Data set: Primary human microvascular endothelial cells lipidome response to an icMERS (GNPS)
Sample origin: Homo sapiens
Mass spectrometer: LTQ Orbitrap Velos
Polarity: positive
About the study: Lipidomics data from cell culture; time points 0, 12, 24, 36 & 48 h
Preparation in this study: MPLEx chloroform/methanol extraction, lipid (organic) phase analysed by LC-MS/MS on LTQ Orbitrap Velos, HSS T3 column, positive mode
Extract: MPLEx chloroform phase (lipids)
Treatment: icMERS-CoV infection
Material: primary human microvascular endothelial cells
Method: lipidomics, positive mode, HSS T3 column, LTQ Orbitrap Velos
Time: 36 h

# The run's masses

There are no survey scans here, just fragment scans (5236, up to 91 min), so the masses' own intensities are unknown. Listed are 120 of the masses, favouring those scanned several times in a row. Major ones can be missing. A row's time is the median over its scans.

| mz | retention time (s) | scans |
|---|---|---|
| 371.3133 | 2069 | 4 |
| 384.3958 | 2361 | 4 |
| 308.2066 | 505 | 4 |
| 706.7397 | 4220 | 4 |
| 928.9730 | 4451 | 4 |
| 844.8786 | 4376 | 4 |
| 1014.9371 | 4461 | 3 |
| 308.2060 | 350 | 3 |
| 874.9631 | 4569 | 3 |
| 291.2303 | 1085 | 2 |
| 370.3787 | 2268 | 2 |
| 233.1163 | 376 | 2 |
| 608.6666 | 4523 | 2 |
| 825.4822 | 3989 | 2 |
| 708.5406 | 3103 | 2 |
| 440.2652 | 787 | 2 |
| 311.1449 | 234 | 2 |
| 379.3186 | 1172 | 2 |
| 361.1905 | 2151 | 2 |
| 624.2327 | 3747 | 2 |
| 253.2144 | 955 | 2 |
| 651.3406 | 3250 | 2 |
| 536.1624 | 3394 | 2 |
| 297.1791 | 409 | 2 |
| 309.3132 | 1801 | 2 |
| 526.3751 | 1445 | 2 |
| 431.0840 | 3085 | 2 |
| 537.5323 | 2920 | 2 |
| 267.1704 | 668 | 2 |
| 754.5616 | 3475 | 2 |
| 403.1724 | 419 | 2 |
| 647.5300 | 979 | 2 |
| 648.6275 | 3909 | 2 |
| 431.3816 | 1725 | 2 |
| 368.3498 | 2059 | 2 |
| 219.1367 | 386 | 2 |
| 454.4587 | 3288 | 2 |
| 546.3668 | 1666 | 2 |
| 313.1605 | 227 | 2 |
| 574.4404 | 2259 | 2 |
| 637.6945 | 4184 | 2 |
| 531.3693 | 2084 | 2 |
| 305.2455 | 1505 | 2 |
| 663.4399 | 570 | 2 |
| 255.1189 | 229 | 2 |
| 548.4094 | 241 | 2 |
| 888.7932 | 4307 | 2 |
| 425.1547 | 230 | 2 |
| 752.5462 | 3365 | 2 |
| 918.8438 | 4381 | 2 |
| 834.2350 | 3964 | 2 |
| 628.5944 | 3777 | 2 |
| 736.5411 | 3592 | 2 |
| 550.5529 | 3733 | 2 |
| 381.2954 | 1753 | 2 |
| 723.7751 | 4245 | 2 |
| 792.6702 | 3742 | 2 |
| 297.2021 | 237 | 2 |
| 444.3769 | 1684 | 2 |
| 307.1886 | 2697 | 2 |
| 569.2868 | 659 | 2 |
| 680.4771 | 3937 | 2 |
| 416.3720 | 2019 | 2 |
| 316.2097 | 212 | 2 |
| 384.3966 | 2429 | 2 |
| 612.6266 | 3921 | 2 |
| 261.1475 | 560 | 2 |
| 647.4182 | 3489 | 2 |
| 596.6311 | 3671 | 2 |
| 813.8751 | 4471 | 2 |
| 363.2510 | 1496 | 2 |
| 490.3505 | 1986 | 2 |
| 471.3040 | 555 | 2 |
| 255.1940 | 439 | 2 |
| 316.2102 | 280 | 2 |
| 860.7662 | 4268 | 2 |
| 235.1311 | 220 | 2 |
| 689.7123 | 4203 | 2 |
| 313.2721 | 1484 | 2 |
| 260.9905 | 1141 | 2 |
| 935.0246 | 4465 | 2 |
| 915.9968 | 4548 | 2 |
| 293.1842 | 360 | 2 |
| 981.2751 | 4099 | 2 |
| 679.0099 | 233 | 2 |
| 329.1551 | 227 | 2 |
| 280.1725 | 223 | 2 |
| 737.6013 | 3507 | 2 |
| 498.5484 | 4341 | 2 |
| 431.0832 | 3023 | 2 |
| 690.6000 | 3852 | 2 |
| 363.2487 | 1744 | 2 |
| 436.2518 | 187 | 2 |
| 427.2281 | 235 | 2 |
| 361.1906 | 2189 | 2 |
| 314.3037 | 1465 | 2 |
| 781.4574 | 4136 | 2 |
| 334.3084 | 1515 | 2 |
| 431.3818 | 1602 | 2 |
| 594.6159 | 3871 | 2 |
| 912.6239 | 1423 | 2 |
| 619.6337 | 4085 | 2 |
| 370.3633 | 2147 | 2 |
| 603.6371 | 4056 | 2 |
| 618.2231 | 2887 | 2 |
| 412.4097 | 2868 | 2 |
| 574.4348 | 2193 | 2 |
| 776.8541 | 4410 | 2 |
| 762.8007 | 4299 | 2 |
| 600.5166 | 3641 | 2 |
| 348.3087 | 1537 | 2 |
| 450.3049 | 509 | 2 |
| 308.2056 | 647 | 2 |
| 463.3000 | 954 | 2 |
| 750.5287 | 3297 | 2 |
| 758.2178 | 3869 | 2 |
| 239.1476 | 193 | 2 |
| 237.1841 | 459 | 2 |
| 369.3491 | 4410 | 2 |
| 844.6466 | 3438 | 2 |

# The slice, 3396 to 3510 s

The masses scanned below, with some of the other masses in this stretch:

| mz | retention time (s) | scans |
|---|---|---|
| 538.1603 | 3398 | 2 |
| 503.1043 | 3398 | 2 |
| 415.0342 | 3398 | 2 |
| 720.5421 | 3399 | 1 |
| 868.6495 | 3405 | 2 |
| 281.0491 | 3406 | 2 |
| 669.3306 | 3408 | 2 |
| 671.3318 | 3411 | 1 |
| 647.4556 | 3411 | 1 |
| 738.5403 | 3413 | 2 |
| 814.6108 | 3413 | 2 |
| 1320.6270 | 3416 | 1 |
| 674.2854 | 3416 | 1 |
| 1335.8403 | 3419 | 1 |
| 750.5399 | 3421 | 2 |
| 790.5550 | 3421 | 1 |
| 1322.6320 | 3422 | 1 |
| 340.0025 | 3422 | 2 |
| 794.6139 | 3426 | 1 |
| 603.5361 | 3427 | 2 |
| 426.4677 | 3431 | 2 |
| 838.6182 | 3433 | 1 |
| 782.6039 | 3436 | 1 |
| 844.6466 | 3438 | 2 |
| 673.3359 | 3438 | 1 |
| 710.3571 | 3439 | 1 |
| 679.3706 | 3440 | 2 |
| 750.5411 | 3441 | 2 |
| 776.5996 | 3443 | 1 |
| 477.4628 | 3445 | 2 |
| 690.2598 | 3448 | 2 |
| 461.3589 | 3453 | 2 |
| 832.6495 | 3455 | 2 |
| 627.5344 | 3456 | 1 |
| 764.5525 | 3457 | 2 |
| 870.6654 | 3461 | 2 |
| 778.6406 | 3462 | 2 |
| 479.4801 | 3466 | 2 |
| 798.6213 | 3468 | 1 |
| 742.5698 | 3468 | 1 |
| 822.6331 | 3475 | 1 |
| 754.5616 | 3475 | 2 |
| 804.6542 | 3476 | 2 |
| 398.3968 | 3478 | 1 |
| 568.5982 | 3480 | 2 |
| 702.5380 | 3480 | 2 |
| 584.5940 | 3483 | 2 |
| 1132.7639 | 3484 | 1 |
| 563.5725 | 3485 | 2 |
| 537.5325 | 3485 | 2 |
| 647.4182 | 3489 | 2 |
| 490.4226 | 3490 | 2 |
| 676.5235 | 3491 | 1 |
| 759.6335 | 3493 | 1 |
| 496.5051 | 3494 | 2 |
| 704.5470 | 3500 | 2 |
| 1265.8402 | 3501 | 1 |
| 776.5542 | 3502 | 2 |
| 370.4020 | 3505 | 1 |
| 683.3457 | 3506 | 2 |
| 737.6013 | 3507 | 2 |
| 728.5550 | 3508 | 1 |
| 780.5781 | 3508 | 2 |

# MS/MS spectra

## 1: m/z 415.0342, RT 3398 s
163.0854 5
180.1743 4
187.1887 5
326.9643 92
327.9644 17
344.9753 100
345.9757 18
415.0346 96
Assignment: Reads as inorganic or metal-containing ion.

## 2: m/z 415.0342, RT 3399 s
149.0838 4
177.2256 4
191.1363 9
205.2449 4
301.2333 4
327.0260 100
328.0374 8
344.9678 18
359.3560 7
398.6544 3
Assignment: Reads as inorganic or metal-containing ion. A better scan would help confirm this.

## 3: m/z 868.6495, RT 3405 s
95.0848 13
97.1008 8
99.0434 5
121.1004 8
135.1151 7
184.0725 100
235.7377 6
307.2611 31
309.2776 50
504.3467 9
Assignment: Low-mass fragments fit 121.1004 C9H13+, 97.1008 C7H13+, 95.0848 C7H11+.

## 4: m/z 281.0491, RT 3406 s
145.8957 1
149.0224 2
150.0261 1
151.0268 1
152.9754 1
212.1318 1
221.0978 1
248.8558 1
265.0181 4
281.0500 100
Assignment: Ion formula probably C13H14ClN2OS+. A better scan would help confirm this.

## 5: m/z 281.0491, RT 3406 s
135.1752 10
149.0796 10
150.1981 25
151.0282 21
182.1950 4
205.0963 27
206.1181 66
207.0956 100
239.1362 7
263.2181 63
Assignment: Ion formula probably C13H14ClN2OS+. A better scan would help confirm this. Some main peaks are unassigned, so the spectrum may be mixed.

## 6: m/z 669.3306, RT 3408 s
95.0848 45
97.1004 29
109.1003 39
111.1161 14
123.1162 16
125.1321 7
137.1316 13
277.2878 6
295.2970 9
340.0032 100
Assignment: Low-mass fragments fit 137.1316 C10H17+, 125.1321 C9H17+, 123.1162 C9H15+, 111.1161 C8H15+, 109.1003 C8H13+, 97.1004 C7H13+, 95.0848 C7H11+.

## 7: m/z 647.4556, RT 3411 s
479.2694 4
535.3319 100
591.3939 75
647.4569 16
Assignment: [M+H]+ of C42H63O3P, probably Irgafos 168, CC(C)(C)c1ccc(OP(Oc2ccc(C(C)(C)C)cc2C(C)(C)C)Oc2ccc(C(C)(C)C)cc2C(C)(C)C)c(C(C)(C)C)c1. Likely class: Benzene and substituted derivatives.
Peaks: 479.2694 C30H40O3P+; 535.3319 C34H48O3P+; 591.3939 C38H56O3P+ loss of C4H8; 647.4569 precursor
Structure candidates for C42H63O3P [M+H]+, most likely first: Irgafos 168, CC(C)(C)c1ccc(OP(Oc2ccc(C(C)(C)C)cc2C(C)(C)C)Oc2ccc(C(C)(C)C)cc2C(C)(C)C)c(C(C)(C)C)c1 (0.83); something else (0.17)

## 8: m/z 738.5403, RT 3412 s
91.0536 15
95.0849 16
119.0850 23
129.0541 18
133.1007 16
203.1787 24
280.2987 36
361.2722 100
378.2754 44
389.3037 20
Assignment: Ion formula C42H77NO7P+; adduct and structure open. Likely class: Glycerophospholipids.
Peaks: 91.0536 C7H7+; 95.0849 C7H11+; 119.0850 C9H11+; 129.0541 C6H9O3+; 133.1007 C10H13+; 203.1787 C15H23+; 280.2987 C19H38N+; 361.2722 C23H37O3+; 389.3037 C25H41O3+

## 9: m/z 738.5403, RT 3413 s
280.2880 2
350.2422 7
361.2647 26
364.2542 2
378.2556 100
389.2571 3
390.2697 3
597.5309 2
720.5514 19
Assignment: Ion formula probably C42H77NO7P+. A better scan would help confirm this.
Peaks: 350.2422 C17H37NO4P+

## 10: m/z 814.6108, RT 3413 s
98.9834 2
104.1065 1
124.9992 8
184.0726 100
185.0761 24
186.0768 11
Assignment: Likely the lipid PC 38:3 (C46H86NO8P, [M+H]+). What was isolated is the M+2 isotope of that ion.

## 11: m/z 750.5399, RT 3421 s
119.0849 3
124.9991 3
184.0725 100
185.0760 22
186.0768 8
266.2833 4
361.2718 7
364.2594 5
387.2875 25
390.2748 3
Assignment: Ion formula C43H77NO7P+; adduct and structure open. Likely class: Glycerophospholipids.
Peaks: 184.0725 C5H15NO4P+; 361.2718 C23H37O3+; 364.2594 C18H39NO4P+; 387.2875 C25H39O3+

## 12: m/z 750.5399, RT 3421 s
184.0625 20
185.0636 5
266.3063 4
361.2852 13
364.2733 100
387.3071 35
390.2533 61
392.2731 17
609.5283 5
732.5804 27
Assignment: Ion formula probably C43H77NO7P+. A better scan would help confirm this.
Peaks: 361.2852 C20H42O3P+

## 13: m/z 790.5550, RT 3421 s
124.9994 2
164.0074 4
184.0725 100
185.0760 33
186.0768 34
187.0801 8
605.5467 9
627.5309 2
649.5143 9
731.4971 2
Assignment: Tentatively the lipid PS 36:1 (C42H80NO10P, [M+H]+). The call may need more than this one scan.
Peaks: 184.0725 C5H15NO4P+; 605.5467 C39H73O4+; 649.5143 C36H74O7P+

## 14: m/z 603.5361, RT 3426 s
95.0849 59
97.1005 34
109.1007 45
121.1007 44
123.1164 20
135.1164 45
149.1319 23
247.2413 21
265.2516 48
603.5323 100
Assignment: Ranked ion formulas (unconfirmed): C36H75O4S+, score 0.10. Low-mass fragments fit 149.1319 C11H17+, 135.1164 C10H15+, 123.1164 C9H15+, 121.1007 C9H13+, 109.1007 C8H13+, 97.1005 C7H13+, 95.0849 C7H11+.

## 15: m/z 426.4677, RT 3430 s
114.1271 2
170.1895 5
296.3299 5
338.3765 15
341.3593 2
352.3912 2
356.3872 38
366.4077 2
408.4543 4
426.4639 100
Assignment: Ion formula C28H60NO+; adduct and structure open. Likely class: Organonitrogen compounds.
Peaks: 114.1271 C7H16N+; 170.1895 C11H24N+; 296.3299 C20H42N+; 338.3765 C23H48N+ loss of C5H12O; 352.3912 C24H50N+ loss of C4H10O; 356.3872 C23H50NO+ loss of C5H10; 366.4077 C25H52N+ loss of C3H8O; 408.4543 C28H58N+ loss of H2O; 426.4639 precursor

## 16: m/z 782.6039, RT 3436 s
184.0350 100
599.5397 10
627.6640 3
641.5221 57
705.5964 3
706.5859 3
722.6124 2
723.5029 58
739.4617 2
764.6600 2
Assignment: Ion formula probably C45H85NO7P+. A better scan would help confirm this.

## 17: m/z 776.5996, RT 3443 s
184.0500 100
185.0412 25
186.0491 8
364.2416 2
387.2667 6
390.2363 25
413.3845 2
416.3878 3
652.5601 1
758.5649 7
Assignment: Ion formula probably C46H82NO8+. A better scan would help confirm this.
Peaks: 184.0500 C12H8O2+•; 387.2667 C28H35O+; 390.2363 C23H34O5+•

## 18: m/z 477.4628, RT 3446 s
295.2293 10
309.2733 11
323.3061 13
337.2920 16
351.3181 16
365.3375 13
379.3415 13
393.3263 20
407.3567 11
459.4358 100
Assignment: Ion formula C32H61O2+; adduct and structure open. A better scan would help confirm this. Some main peaks are unassigned, so the spectrum may be mixed.

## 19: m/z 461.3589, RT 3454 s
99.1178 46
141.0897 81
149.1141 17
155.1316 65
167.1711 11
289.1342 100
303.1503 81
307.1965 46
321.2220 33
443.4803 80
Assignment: Ion formula C29H49O4+; adduct and structure open. A better scan would help confirm this. Some main peaks are unassigned, so the spectrum may be mixed.

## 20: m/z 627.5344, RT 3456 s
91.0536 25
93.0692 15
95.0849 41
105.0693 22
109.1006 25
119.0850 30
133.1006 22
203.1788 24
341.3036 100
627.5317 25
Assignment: Ion C41H71O4+, likely [M+H-H2O]+ of C41H72O5; structure open. Likely class: Glycerolipids.
Peaks: 91.0536 C7H7+; 93.0692 C7H9+; 95.0849 C7H11+; 105.0693 C8H9+; 109.1006 C8H13+; 119.0850 C9H11+; 133.1006 C10H13+; 203.1788 C15H23+; 341.3036 C21H41O3+; 627.5317 precursor

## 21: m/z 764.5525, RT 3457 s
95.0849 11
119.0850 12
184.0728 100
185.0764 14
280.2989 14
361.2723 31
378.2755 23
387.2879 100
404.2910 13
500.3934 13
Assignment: ether phosphatidylcholine; PC O-36:6; C44H78NO7P; [M+H]+.
Peaks: 95.0849 C7H11+; 119.0850 C9H11+; 184.0728 C5H15NO4P+; 280.2989 C19H38N+; 361.2723 C23H37O3+; 387.2879 C25H39O3+

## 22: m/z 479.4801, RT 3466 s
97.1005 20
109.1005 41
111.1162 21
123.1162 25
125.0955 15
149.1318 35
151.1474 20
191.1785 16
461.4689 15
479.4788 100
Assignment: Ion formula probably C32H63O2+. A better scan would help confirm this.
Peaks: 97.1005 C7H13+; 109.1005 C8H13+; 111.1162 C8H15+; 123.1162 C9H15+; 125.0955 C8H13O+; 149.1318 C11H17+; 151.1474 C11H19+; 191.1785 C14H23+; 461.4689 C32H61O+ loss of H2O; 479.4788 precursor

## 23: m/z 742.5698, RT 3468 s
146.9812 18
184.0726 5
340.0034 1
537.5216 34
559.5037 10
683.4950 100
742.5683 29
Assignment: Ranked ion formulas (unconfirmed): C40H82NNaO7P+, score 0.25. Neutral losses: C3H9N to 683.4950.

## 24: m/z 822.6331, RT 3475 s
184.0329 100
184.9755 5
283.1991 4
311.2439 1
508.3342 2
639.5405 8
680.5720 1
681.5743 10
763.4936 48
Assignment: Ion formula probably C48H89NO7P+. A better scan would help confirm this.

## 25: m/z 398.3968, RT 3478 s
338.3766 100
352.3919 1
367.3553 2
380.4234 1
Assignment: Ion C25H52NO2+, likely [M+H]+ of C25H51NO2; structure open.
Peaks: 338.3766 C23H48N+ loss of C2H4O2

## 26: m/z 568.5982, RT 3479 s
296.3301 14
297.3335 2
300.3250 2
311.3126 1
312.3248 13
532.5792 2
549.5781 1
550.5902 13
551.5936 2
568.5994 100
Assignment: Ion C37H78NO2+, likely [M+H]+ of C37H77NO2; structure open.
Peaks: 296.3301 C20H42N+; 300.3250 C19H42NO+; 312.3248 C20H42NO+; 532.5792 C37H74N+ loss of 2 H2O; 550.5902 C37H76NO+ loss of H2O; 568.5994 precursor
Structure candidates for C37H77NO2 [M+H]+, most likely first: 1-[2-hydroxyoctadecyl(methyl)amino]octadecan-2-ol, CCCCCCCCCCCCCCCCC(O)CN(C)CC(O)CCCCCCCCCCCCCCCC (0.41); CCCCCCCCCCCCCCCCCC[N+](C)([O-])CC(O)CCCCCCCCCCCCCCCC (in silico) (0.06); something else (0.53)

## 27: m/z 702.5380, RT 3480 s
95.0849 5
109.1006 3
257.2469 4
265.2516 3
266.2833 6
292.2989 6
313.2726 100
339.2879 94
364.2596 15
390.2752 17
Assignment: Ion formula C39H77NO7P+; adduct and structure open. Likely class: Glycerophospholipids.
Peaks: 95.0849 C7H11+; 257.2469 C16H33O2+; 266.2833 C18H36N+; 292.2989 C20H38N+; 313.2726 C19H37O3+; 339.2879 C21H39O3+; 364.2596 C18H39NO4P+; 390.2752 C20H41NO4P+

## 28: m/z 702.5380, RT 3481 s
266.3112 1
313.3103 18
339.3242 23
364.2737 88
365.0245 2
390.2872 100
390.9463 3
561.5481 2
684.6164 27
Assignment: Ion formula probably C39H77NO7P+. A better scan would help confirm this.
Peaks: 313.3103 C20H41O2+; 339.3242 C22H43O2+

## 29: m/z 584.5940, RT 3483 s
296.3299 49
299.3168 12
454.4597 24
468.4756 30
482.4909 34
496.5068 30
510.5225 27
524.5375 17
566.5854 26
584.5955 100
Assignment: Ion formula probably C37H78NO3+.
Peaks: 296.3299 C20H42N+; 454.4597 C29H60NO2+; 468.4756 C30H62NO2+; 482.4909 C31H64NO2+; 496.5068 C32H66NO2+ loss of C5H12O; 510.5225 C33H68NO2+ loss of C4H10O; 524.5375 C34H70NO2+ loss of C3H8O; 566.5854 C37H76NO2+ loss of H2O; 584.5955 precursor

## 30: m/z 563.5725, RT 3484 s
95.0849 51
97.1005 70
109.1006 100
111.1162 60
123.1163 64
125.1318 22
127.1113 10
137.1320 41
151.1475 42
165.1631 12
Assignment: Ion C38H75O2+, likely [M+H]+ of C38H74O2; structure open.
Peaks: 95.0849 C7H11+; 97.1005 C7H13+; 109.1006 C8H13+; 111.1162 C8H15+; 123.1163 C9H15+; 125.1318 C9H17+; 127.1113 C8H15O+; 137.1320 C10H17+; 151.1475 C11H19+; 165.1631 C12H21+

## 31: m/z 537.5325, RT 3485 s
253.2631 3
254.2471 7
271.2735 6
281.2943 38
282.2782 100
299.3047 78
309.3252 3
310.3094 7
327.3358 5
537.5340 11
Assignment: [M+H]+ of C34H68N2O2; a weak lead is N-[2-(hexadecanoylamino)ethyl]hexadecanamide, CCCCCCCCCCCCCCCC(=O)NCCNC(=O)CCCCCCCCCCCCCCC or something close to it. Likely class: Fatty Acyls.
Peaks: 254.2471 C16H32NO+; 271.2735 C16H35N2O+; 281.2943 C18H37N2+; 282.2782 C18H36NO+; 299.3047 C18H39N2O+; 310.3094 C20H40NO+; 327.3358 C20H43N2O+; 537.5340 precursor

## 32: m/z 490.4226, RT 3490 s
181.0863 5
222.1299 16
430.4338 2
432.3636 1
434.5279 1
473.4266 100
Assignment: Ion formula probably C31H56NO3+.

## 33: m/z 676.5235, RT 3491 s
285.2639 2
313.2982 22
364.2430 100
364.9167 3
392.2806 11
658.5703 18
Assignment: Ion formula probably C37H75NO7P+. A better scan would help confirm this.

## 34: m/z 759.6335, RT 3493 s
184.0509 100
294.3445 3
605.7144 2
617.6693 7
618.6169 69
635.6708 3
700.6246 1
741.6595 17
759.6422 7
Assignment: Ion C43H88N2O6P+, likely [M+H]+ of C43H87N2O6P; structure open.
Peaks: 617.6693 C42H85N2+; 618.6169 C41H80NO2+; 759.6422 precursor

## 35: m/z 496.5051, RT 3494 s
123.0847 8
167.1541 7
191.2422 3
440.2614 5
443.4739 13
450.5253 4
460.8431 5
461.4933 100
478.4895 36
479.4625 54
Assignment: Ion formula probably C32H66NO2+.

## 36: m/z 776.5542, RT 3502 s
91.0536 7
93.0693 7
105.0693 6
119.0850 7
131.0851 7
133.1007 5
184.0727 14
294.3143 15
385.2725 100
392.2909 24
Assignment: Ion formula C45H79NO7P+; adduct and structure open. Likely class: Glycerophospholipids.
Peaks: 91.0536 C7H7+; 93.0693 C7H9+; 105.0693 C8H9+; 119.0850 C9H11+; 131.0851 C10H11+; 133.1007 C10H13+; 184.0727 C5H15NO4P+; 294.3143 C20H40N+; 385.2725 C25H37O3+

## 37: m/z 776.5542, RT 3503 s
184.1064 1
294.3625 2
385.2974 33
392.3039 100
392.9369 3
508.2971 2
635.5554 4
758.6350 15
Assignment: Ion formula C45H79NO7P+; adduct and structure open. Likely class: Glycerophospholipids. A better scan would help confirm this.
Peaks: 385.2974 C25H39NO2+•

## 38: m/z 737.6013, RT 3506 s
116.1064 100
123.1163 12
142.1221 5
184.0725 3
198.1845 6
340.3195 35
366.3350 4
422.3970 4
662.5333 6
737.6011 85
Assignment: Ranked ion formulas (unconfirmed): C43H81N2O7+, score 0.30. Low-mass fragments fit 123.1163 C9H15+.

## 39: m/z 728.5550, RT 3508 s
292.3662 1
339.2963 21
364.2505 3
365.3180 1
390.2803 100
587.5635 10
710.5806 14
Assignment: Ion formula probably C41H79NO7P+. A better scan would help confirm this.

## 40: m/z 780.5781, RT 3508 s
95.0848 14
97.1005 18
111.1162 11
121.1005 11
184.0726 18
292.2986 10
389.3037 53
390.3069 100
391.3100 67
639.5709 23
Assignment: Low-mass fragments fit 121.1005 C9H13+, 111.1162 C8H15+, 97.1005 C7H13+, 95.0848 C7H11+.

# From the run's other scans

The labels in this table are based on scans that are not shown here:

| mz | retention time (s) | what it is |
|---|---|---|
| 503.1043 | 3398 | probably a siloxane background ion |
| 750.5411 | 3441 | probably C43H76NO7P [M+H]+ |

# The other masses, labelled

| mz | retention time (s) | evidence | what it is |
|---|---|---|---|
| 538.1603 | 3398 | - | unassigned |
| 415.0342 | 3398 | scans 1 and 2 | probably an inorganic or metal-containing ion |
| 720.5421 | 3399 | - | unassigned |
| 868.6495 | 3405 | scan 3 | unassigned |
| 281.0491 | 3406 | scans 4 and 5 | tentatively C13H14ClN2OS+ |
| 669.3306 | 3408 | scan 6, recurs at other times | unassigned (perhaps background, or a peak's tail) |
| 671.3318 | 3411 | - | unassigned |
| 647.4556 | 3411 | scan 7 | likely Irgafos 168, C42H63O3P [M+H]+, usually a lab contaminant |
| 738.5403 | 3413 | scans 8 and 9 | C42H77NO7P+ |
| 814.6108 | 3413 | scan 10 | perhaps an isotope peak of C46H87NO8P+ |
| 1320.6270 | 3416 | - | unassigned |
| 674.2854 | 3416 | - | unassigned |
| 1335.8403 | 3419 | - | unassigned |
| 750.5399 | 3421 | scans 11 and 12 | C43H77NO7P+ |
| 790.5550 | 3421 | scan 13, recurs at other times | tentatively PS 36:1, C42H80NO10P [M+H]+ (perhaps background, or a peak's tail) |
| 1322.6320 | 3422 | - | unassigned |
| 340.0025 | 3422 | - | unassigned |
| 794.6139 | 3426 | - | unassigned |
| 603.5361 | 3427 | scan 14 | unassigned |
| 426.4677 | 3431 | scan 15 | C28H60NO+ |
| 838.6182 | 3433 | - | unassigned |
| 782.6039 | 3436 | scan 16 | tentatively C45H85NO7P+ |
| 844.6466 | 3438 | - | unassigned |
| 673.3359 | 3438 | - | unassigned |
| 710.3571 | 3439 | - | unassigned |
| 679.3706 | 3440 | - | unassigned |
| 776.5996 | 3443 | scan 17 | tentatively C46H82NO8+ |
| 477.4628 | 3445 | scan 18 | probably C32H61O2+ (the spectrum may be mixed) |
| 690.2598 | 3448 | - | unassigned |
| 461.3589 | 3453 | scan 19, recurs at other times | probably C29H49O4+ (the spectrum may be mixed) (perhaps background, or a peak's tail) |
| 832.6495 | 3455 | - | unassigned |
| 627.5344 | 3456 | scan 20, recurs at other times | probably C41H72O5 [M+H-H2O]+ (perhaps background, or a peak's tail) |
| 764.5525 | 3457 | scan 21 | PC O-36:6, C44H78NO7P [M+H]+ |
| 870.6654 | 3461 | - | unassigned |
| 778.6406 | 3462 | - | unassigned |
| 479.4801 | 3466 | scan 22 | tentatively C32H63O2+ |
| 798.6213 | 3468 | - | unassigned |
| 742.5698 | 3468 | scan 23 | unassigned |
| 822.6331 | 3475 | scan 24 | tentatively C48H89NO7P+ |
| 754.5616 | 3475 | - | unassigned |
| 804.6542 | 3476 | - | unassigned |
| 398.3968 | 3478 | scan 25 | probably C25H51NO2 [M+H]+ |
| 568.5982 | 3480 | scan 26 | probably C37H77NO2 [M+H]+ |
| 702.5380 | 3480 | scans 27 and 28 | C39H77NO7P+ |
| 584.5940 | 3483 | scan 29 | tentatively C37H78NO3+ |
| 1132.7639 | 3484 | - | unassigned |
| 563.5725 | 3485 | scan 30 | probably C38H74O2 [M+H]+ |
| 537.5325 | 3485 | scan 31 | tentatively N-[2-(hexadecanoylamino)ethyl]hexadecanamide or an isomer, C34H68N2O2 [M+H]+, usually a lab contaminant |
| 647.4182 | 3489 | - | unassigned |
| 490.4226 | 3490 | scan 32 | tentatively C31H56NO3+ |
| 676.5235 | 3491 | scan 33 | tentatively C37H75NO7P+ |
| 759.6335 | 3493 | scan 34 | probably C43H87N2O6P [M+H]+ |
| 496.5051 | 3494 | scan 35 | tentatively C32H66NO2+ |
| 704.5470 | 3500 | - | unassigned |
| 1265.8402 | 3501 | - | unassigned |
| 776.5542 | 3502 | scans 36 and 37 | C45H79NO7P+ |
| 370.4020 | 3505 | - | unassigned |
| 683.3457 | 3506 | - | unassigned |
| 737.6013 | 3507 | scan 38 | unassigned |
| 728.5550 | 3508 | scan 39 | tentatively C41H79NO7P+ |
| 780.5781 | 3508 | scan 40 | unassigned |